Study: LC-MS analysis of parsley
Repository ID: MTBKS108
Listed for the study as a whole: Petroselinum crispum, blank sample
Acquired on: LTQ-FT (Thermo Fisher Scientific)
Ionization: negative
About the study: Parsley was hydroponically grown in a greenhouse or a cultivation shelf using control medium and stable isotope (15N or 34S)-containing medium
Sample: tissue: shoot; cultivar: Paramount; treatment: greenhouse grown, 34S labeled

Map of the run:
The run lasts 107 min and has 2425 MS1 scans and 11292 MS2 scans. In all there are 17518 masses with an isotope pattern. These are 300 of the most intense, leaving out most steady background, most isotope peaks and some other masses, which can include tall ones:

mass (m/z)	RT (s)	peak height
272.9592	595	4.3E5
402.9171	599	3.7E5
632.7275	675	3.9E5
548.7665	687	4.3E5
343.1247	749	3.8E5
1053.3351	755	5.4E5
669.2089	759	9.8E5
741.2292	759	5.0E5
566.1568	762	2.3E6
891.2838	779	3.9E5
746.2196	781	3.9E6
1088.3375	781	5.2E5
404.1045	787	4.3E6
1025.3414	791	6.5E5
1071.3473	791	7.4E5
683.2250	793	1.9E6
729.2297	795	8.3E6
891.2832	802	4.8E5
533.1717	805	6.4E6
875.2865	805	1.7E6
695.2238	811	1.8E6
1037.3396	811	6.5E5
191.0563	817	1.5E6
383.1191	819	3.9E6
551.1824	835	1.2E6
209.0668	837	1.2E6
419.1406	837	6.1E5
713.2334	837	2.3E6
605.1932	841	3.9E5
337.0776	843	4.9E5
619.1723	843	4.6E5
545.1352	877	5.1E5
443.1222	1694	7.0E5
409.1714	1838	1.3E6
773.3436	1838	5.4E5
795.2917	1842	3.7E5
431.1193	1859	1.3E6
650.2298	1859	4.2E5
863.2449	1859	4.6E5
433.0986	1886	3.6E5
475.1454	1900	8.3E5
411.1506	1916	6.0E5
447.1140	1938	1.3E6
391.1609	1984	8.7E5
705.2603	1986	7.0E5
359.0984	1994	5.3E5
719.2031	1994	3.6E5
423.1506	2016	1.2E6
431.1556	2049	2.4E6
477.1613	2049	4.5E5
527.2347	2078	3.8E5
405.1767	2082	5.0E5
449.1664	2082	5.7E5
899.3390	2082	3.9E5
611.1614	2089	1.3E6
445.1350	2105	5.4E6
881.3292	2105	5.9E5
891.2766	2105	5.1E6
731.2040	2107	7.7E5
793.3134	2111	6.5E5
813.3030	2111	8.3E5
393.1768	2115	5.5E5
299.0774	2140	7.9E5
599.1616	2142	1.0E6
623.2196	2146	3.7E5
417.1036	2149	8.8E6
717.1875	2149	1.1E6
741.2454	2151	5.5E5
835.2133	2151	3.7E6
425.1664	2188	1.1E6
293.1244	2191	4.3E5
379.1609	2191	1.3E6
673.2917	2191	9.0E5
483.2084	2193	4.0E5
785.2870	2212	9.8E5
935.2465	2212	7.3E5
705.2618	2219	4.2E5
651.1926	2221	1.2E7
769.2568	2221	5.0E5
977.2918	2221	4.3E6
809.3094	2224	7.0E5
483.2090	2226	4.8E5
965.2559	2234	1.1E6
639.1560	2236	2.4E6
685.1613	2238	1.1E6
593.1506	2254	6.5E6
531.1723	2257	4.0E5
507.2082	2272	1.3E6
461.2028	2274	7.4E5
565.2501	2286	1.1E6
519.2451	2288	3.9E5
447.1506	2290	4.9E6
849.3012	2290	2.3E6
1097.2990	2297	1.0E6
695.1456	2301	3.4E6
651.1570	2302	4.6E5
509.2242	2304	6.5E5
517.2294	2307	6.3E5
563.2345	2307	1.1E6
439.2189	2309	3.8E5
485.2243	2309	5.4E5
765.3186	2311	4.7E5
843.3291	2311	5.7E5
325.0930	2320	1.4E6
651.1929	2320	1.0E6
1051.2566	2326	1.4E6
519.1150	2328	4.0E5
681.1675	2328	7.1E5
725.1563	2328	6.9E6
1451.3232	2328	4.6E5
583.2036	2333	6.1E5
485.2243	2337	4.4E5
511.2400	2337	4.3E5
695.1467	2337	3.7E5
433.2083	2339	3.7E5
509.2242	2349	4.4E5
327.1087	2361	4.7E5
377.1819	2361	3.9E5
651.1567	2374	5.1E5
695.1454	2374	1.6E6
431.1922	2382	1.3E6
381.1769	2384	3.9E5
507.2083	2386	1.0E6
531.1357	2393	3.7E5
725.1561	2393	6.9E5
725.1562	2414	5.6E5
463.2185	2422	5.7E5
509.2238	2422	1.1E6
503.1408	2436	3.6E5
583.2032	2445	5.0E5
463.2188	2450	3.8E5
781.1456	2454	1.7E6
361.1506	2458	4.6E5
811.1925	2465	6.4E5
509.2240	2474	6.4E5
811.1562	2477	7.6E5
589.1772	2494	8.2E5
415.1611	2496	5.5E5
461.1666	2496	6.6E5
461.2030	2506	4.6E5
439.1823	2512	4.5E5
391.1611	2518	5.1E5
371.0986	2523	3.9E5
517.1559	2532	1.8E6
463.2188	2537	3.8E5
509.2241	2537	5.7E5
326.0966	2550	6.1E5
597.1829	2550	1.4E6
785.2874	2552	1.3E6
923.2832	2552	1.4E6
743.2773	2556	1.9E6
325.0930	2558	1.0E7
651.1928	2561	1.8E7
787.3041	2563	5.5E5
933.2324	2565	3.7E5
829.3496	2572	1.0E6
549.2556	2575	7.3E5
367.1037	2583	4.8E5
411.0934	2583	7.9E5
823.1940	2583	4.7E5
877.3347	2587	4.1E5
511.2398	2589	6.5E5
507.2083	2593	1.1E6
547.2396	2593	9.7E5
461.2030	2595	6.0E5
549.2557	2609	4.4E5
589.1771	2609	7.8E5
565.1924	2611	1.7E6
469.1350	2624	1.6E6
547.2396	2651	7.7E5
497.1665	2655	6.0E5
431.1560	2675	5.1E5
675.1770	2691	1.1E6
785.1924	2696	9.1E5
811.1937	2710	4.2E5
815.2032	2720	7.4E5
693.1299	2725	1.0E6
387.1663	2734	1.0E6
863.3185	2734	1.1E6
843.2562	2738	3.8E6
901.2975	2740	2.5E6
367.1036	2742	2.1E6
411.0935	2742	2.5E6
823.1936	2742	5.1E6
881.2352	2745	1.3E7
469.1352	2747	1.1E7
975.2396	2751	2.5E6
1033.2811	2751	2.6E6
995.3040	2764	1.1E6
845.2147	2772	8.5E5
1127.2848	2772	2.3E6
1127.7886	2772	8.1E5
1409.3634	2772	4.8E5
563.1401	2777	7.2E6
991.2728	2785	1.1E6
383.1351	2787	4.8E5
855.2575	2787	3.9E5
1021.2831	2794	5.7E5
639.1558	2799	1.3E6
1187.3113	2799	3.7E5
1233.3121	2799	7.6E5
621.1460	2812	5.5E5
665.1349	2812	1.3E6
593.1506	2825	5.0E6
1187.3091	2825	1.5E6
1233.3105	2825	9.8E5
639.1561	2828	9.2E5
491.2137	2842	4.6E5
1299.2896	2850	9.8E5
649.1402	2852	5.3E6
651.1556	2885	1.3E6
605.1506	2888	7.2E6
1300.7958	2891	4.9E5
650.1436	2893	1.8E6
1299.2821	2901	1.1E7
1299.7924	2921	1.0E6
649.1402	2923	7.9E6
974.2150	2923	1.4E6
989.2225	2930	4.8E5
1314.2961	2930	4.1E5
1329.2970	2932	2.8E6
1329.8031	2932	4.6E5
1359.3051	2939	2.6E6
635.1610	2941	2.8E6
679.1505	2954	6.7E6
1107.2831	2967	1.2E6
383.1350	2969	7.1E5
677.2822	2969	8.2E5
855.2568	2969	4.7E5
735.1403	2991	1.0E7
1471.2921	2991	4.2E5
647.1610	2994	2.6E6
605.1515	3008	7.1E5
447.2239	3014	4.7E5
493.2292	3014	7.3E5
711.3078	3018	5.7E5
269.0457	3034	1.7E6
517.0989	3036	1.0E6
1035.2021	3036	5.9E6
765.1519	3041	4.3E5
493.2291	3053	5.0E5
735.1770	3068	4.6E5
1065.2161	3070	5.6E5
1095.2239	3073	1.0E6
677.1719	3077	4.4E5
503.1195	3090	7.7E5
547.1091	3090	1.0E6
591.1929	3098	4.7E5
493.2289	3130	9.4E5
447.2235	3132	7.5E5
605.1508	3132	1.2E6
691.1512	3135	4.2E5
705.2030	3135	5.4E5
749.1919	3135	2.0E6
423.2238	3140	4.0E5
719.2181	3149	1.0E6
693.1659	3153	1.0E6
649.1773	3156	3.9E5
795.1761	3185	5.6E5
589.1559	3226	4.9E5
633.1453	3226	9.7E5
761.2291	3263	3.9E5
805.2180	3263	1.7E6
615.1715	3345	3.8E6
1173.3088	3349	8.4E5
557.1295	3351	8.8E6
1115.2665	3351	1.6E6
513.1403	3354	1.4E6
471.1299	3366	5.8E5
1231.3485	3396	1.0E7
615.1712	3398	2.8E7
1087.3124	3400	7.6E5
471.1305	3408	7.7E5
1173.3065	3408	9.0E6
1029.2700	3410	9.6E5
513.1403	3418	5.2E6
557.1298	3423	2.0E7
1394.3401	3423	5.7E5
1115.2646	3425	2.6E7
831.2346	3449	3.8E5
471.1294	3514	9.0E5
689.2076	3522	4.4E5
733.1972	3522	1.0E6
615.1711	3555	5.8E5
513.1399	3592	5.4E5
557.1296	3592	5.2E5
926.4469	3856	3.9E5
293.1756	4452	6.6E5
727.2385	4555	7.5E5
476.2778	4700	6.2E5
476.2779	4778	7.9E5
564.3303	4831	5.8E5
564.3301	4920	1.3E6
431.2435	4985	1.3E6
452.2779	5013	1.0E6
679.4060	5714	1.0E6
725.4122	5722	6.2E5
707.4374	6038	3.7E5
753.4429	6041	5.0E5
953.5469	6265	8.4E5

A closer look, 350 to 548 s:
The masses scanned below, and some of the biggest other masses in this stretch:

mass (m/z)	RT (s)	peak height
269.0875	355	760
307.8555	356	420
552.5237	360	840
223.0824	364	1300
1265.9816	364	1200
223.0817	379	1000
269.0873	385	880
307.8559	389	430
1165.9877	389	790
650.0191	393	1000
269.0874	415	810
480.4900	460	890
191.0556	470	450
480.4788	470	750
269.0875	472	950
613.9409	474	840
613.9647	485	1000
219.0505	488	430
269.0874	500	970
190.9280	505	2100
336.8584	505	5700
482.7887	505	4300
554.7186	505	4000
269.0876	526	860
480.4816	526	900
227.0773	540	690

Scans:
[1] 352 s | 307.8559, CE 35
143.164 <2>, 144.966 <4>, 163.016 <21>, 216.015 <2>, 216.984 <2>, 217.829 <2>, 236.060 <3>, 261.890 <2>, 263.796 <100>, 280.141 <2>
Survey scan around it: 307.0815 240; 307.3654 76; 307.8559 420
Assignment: Reads as inorganic or metal-containing ion.

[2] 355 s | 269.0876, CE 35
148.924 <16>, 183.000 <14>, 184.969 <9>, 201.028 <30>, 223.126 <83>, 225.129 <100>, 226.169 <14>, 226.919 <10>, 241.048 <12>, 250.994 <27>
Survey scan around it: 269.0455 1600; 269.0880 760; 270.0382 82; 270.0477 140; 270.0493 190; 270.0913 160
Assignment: Tentative composition C9H17O9-. A better scan would help confirm this. Much of the strong signal is not assigned to this ion. The spectrum may be mixed.

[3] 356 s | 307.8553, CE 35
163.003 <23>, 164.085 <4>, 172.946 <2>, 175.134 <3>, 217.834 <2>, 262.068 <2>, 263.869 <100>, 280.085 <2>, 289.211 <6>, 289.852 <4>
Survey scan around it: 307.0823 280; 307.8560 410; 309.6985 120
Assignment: Reads as inorganic or metal-containing ion. A better scan would help confirm this.

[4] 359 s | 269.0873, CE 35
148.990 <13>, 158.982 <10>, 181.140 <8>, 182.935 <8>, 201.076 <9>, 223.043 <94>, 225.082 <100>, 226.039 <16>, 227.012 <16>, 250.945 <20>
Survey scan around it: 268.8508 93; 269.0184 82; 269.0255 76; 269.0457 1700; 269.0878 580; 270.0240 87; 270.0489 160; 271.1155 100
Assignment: Tentative composition C9H17O9-. Another ion of the same compound would help confirm this. Much of the strong signal is not assigned to this ion. The spectrum may be mixed.

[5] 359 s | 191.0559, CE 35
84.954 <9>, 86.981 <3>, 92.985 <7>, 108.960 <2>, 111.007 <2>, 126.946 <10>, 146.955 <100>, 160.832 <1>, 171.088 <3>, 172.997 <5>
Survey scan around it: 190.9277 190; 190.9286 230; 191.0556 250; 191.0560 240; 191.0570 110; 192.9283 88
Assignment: Tentative composition C7H11O6-. Much of the strong signal is not assigned to this ion. The spectrum may be mixed.

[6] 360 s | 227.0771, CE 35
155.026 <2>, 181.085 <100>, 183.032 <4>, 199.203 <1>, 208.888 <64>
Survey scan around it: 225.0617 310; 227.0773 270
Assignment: Tentative composition C7H15O8-. A better scan would help confirm this. Much of the strong signal is not assigned to this ion.

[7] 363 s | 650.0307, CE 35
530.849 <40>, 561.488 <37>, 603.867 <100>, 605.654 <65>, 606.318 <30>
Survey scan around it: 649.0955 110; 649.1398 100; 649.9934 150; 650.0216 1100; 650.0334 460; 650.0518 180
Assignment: Reads as inorganic or metal-containing ion. The spectrum may be mixed.

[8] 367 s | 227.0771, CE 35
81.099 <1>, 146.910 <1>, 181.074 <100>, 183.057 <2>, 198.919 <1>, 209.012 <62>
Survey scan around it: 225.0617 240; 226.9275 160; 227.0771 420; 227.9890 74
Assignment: Tentative composition C7H15O8-.

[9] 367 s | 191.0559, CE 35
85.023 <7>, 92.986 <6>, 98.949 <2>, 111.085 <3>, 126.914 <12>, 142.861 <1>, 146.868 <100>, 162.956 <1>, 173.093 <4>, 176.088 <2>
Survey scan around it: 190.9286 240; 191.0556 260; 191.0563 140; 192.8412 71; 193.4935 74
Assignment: Tentative composition C7H11O6-. A better scan would help confirm this. Much of the strong signal is not assigned to this ion. The spectrum may be mixed.

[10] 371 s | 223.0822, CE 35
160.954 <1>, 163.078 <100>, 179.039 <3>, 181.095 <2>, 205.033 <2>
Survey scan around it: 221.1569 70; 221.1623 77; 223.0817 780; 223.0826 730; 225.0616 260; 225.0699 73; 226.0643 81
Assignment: Tentative composition C8H15O7-. A better scan would help confirm this. Much of the strong signal is not assigned to this ion. The spectrum may be mixed.

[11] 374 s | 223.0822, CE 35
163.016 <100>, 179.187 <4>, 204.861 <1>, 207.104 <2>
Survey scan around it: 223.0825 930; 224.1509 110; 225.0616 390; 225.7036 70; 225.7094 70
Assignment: Tentative composition C8H15O7-. A better scan would help confirm this. Much of the strong signal is not assigned to this ion.

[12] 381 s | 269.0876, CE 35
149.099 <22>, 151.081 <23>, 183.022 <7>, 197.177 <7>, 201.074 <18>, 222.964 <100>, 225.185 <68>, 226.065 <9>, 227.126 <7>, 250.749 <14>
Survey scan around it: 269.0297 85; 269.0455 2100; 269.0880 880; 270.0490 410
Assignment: Tentative composition C9H17O9-. Another ion of the same compound would help confirm this. Much of the strong signal is not assigned to this ion. The spectrum may be mixed.

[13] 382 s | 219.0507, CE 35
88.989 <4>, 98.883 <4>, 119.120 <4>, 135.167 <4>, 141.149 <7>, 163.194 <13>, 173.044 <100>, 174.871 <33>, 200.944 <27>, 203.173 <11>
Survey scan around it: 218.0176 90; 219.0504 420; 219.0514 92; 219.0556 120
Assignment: Tentative composition C8H11O7-.

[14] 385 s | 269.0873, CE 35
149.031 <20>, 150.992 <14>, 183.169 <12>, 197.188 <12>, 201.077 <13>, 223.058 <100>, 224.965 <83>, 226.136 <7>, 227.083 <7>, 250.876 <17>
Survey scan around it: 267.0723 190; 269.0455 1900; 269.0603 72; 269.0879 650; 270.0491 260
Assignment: Tentative composition C9H17O9-. Another ion of the same compound would help confirm this. Much of the strong signal is not assigned to this ion. The spectrum may be mixed.

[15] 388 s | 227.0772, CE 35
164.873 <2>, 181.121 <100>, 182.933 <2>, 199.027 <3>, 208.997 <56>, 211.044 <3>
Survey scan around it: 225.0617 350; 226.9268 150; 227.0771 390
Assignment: Tentative composition C7H15O8-. Another ion of the same compound would help confirm this. Much of the strong signal is not assigned to this ion.

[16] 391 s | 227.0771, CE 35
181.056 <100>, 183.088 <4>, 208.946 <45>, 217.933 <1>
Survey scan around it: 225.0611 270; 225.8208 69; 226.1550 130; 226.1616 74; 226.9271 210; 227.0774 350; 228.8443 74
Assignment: Tentative composition C7H15O8-. Another ion of the same compound would help confirm this. Much of the strong signal is not assigned to this ion.

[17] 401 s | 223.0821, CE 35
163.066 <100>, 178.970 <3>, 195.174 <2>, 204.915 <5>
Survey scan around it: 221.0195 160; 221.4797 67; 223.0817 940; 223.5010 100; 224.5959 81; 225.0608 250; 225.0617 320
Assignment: Tentative composition C8H15O7-. Much of the strong signal is not assigned to this ion.

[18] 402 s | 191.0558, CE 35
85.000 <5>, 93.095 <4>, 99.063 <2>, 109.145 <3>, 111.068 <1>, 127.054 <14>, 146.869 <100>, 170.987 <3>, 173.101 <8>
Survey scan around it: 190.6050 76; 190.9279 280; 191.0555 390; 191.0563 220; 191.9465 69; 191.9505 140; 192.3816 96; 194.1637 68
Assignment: Tentative composition C7H11O6-. Much of the strong signal is not assigned to this ion. The spectrum may be mixed.

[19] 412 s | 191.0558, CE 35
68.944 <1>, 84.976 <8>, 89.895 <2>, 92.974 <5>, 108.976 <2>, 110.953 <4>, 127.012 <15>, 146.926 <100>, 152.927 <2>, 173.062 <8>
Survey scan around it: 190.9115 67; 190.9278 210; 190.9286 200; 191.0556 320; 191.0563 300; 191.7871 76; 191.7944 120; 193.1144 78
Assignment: Tentative composition C7H11O6-. Much of the strong signal is not assigned to this ion. The spectrum may be mixed.

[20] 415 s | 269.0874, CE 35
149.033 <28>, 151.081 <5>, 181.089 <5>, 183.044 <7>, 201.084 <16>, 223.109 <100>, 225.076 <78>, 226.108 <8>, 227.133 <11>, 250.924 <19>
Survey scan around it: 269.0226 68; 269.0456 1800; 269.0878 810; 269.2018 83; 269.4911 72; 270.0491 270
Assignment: Tentative composition C9H17O9-. Another ion of the same compound would help confirm this. Much of the strong signal is not assigned to this ion. The spectrum may be mixed.

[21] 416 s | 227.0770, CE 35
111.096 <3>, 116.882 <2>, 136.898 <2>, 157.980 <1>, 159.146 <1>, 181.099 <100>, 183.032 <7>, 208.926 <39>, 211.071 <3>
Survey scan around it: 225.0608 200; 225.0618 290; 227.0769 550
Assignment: Tentative composition C7H15O8-. A better scan would help confirm this. Much of the strong signal is not assigned to this ion.

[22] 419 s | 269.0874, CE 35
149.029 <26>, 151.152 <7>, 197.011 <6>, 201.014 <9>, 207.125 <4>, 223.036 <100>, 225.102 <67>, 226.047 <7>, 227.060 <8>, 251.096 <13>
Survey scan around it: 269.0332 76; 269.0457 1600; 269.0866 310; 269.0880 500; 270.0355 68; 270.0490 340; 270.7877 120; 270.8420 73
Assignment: Tentative composition C9H17O9-. Another ion of the same compound would help confirm this. Much of the strong signal is not assigned to this ion. The spectrum may be mixed.

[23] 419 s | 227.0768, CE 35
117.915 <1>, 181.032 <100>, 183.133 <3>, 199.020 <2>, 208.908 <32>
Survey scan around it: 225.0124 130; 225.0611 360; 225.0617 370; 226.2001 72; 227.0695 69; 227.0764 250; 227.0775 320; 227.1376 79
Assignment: Tentative composition C7H15O8-. A better scan would help confirm this. Much of the strong signal is not assigned to this ion. The spectrum may be mixed.

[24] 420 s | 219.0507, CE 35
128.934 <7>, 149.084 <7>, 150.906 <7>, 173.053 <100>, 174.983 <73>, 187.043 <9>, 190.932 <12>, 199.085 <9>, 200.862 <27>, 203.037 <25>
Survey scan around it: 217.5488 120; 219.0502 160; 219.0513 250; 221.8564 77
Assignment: Tentative composition C8H11O7-. A better scan would help confirm this. Much of the strong signal is not assigned to this ion.

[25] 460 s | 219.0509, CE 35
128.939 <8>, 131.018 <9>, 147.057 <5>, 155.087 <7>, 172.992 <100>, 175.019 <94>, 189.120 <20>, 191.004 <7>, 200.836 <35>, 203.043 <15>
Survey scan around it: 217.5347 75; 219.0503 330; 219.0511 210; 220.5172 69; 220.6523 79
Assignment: Tentative composition C8H11O7-. Much of the strong signal is not assigned to this ion.

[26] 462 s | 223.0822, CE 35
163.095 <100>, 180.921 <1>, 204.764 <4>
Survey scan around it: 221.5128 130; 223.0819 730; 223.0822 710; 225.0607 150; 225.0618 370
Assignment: Tentative composition C8H15O7-. Another ion of the same compound would help confirm this. Much of the strong signal is not assigned to this ion.

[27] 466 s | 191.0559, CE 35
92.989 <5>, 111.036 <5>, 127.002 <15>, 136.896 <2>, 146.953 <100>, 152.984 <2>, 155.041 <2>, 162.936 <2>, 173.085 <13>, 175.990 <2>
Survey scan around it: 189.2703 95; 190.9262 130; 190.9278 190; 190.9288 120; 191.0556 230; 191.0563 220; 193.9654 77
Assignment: Tentative composition C7H11O6-. Much of the strong signal is not assigned to this ion. The spectrum may be mixed.

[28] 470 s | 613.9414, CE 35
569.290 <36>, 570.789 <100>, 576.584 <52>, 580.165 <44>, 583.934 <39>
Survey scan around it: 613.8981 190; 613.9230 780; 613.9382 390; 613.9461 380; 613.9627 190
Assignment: Reads as inorganic or metal-containing ion. The spectrum may be mixed.

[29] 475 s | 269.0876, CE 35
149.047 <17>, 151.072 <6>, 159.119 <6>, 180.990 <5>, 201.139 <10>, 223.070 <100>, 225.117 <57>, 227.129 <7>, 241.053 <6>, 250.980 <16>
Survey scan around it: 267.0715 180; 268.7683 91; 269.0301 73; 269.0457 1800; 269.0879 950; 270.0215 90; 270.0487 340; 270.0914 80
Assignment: Tentative composition C9H17O9-. Another ion of the same compound would help confirm this. Much of the strong signal is not assigned to this ion. The spectrum may be mixed.

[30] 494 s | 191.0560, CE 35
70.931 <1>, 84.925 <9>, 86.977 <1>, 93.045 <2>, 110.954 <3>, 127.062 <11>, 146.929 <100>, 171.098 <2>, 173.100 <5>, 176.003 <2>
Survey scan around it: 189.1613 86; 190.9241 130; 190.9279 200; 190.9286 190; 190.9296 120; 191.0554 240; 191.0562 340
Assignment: Tentative composition C7H11O6-. A better scan would help confirm this. Much of the strong signal is not assigned to this ion. The spectrum may be mixed.

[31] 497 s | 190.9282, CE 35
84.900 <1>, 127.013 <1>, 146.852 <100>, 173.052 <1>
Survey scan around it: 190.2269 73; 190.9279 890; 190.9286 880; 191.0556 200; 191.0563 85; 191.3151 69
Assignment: Reads as inorganic or metal-containing ion. The spectrum may be mixed.

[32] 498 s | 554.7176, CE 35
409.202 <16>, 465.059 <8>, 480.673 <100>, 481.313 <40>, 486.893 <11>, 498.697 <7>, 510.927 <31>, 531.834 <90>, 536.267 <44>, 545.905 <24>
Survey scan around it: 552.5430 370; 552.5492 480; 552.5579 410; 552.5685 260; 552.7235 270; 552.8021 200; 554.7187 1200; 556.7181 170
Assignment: Reads as inorganic or metal-containing ion.

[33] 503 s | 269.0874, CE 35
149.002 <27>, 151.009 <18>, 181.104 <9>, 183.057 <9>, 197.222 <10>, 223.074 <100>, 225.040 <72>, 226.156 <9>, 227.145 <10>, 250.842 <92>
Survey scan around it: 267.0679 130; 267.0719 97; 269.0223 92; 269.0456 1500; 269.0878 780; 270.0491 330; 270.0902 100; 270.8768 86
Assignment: Composition C9H17O9-; not identified further. Another ion of the same compound would help confirm this. Much of the strong signal is not assigned to this ion. The spectrum may be mixed.

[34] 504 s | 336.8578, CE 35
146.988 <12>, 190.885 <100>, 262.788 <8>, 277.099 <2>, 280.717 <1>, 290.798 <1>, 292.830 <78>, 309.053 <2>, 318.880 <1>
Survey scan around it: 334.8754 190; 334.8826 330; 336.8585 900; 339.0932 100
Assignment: Reads as inorganic or metal-containing ion.

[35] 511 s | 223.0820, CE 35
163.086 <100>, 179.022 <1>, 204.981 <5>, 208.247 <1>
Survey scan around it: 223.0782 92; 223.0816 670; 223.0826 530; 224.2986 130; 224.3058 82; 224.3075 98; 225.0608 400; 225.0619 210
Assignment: Tentative composition C8H15O7-. A better scan would help confirm this. Much of the strong signal is not assigned to this ion.

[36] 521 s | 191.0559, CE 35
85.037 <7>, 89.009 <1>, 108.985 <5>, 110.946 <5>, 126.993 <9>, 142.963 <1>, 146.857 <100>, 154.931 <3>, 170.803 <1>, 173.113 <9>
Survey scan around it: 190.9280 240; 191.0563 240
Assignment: Tentative composition C7H11O6-. Much of the strong signal is not assigned to this ion.

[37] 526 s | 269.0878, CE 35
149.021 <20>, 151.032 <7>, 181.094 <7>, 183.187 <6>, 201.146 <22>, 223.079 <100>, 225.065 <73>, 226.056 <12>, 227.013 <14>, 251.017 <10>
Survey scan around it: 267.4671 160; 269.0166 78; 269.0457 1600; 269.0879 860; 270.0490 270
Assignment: Tentative composition C9H17O9-. Another ion of the same compound would help confirm this. The spectrum may be mixed.

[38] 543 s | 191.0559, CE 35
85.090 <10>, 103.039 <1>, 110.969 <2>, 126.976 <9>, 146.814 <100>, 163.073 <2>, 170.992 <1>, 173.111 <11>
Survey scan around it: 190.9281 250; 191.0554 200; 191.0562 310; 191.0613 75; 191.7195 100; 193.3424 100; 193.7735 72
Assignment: Tentative composition C7H11O6-. Much of the strong signal is not assigned to this ion. The spectrum may be mixed.

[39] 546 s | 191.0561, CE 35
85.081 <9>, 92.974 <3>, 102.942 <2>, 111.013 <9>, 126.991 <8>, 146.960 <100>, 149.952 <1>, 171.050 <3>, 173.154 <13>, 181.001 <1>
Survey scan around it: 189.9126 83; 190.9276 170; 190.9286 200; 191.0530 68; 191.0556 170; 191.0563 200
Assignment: Tentative composition C7H11O6-. Much of the strong signal is not assigned to this ion. The spectrum may be mixed.

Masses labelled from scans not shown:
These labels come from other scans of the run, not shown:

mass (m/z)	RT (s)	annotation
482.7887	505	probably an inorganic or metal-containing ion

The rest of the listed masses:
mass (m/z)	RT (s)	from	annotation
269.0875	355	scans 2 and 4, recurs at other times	tentatively C9H17O9- (the spectrum may be mixed) (perhaps background, or a peak's tail)
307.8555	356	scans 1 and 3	probably an inorganic or metal-containing ion
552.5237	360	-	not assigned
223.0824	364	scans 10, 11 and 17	tentatively C8H15O7- (the spectrum may be mixed)
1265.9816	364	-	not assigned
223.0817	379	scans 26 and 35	tentatively C8H15O7- (the spectrum may be mixed)
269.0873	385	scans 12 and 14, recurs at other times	tentatively C9H17O9- (the spectrum may be mixed) (perhaps background, or a peak's tail)
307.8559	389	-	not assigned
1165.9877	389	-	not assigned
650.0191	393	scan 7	probably an inorganic or metal-containing ion
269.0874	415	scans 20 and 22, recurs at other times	tentatively C9H17O9- (the spectrum may be mixed) (perhaps background, or a peak's tail)
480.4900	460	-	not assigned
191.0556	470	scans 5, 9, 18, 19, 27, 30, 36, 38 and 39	tentatively C7H11O6- (the spectrum may be mixed)
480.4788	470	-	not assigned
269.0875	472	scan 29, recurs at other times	tentatively C9H17O9- (the spectrum may be mixed) (perhaps background, or a peak's tail)
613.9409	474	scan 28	probably an inorganic or metal-containing ion
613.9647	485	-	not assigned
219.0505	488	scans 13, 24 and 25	tentatively C8H11O7-
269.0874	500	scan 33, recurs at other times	probably C9H17O9- (the spectrum may be mixed) (perhaps background, or a peak's tail)
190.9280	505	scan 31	probably an inorganic or metal-containing ion
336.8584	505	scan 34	probably an inorganic or metal-containing ion
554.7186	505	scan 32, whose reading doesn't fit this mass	not assigned
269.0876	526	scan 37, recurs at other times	tentatively C9H17O9- (the spectrum may be mixed) (perhaps background, or a peak's tail)
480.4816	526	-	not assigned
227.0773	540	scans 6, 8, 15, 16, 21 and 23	tentatively C7H15O8- (the spectrum may be mixed)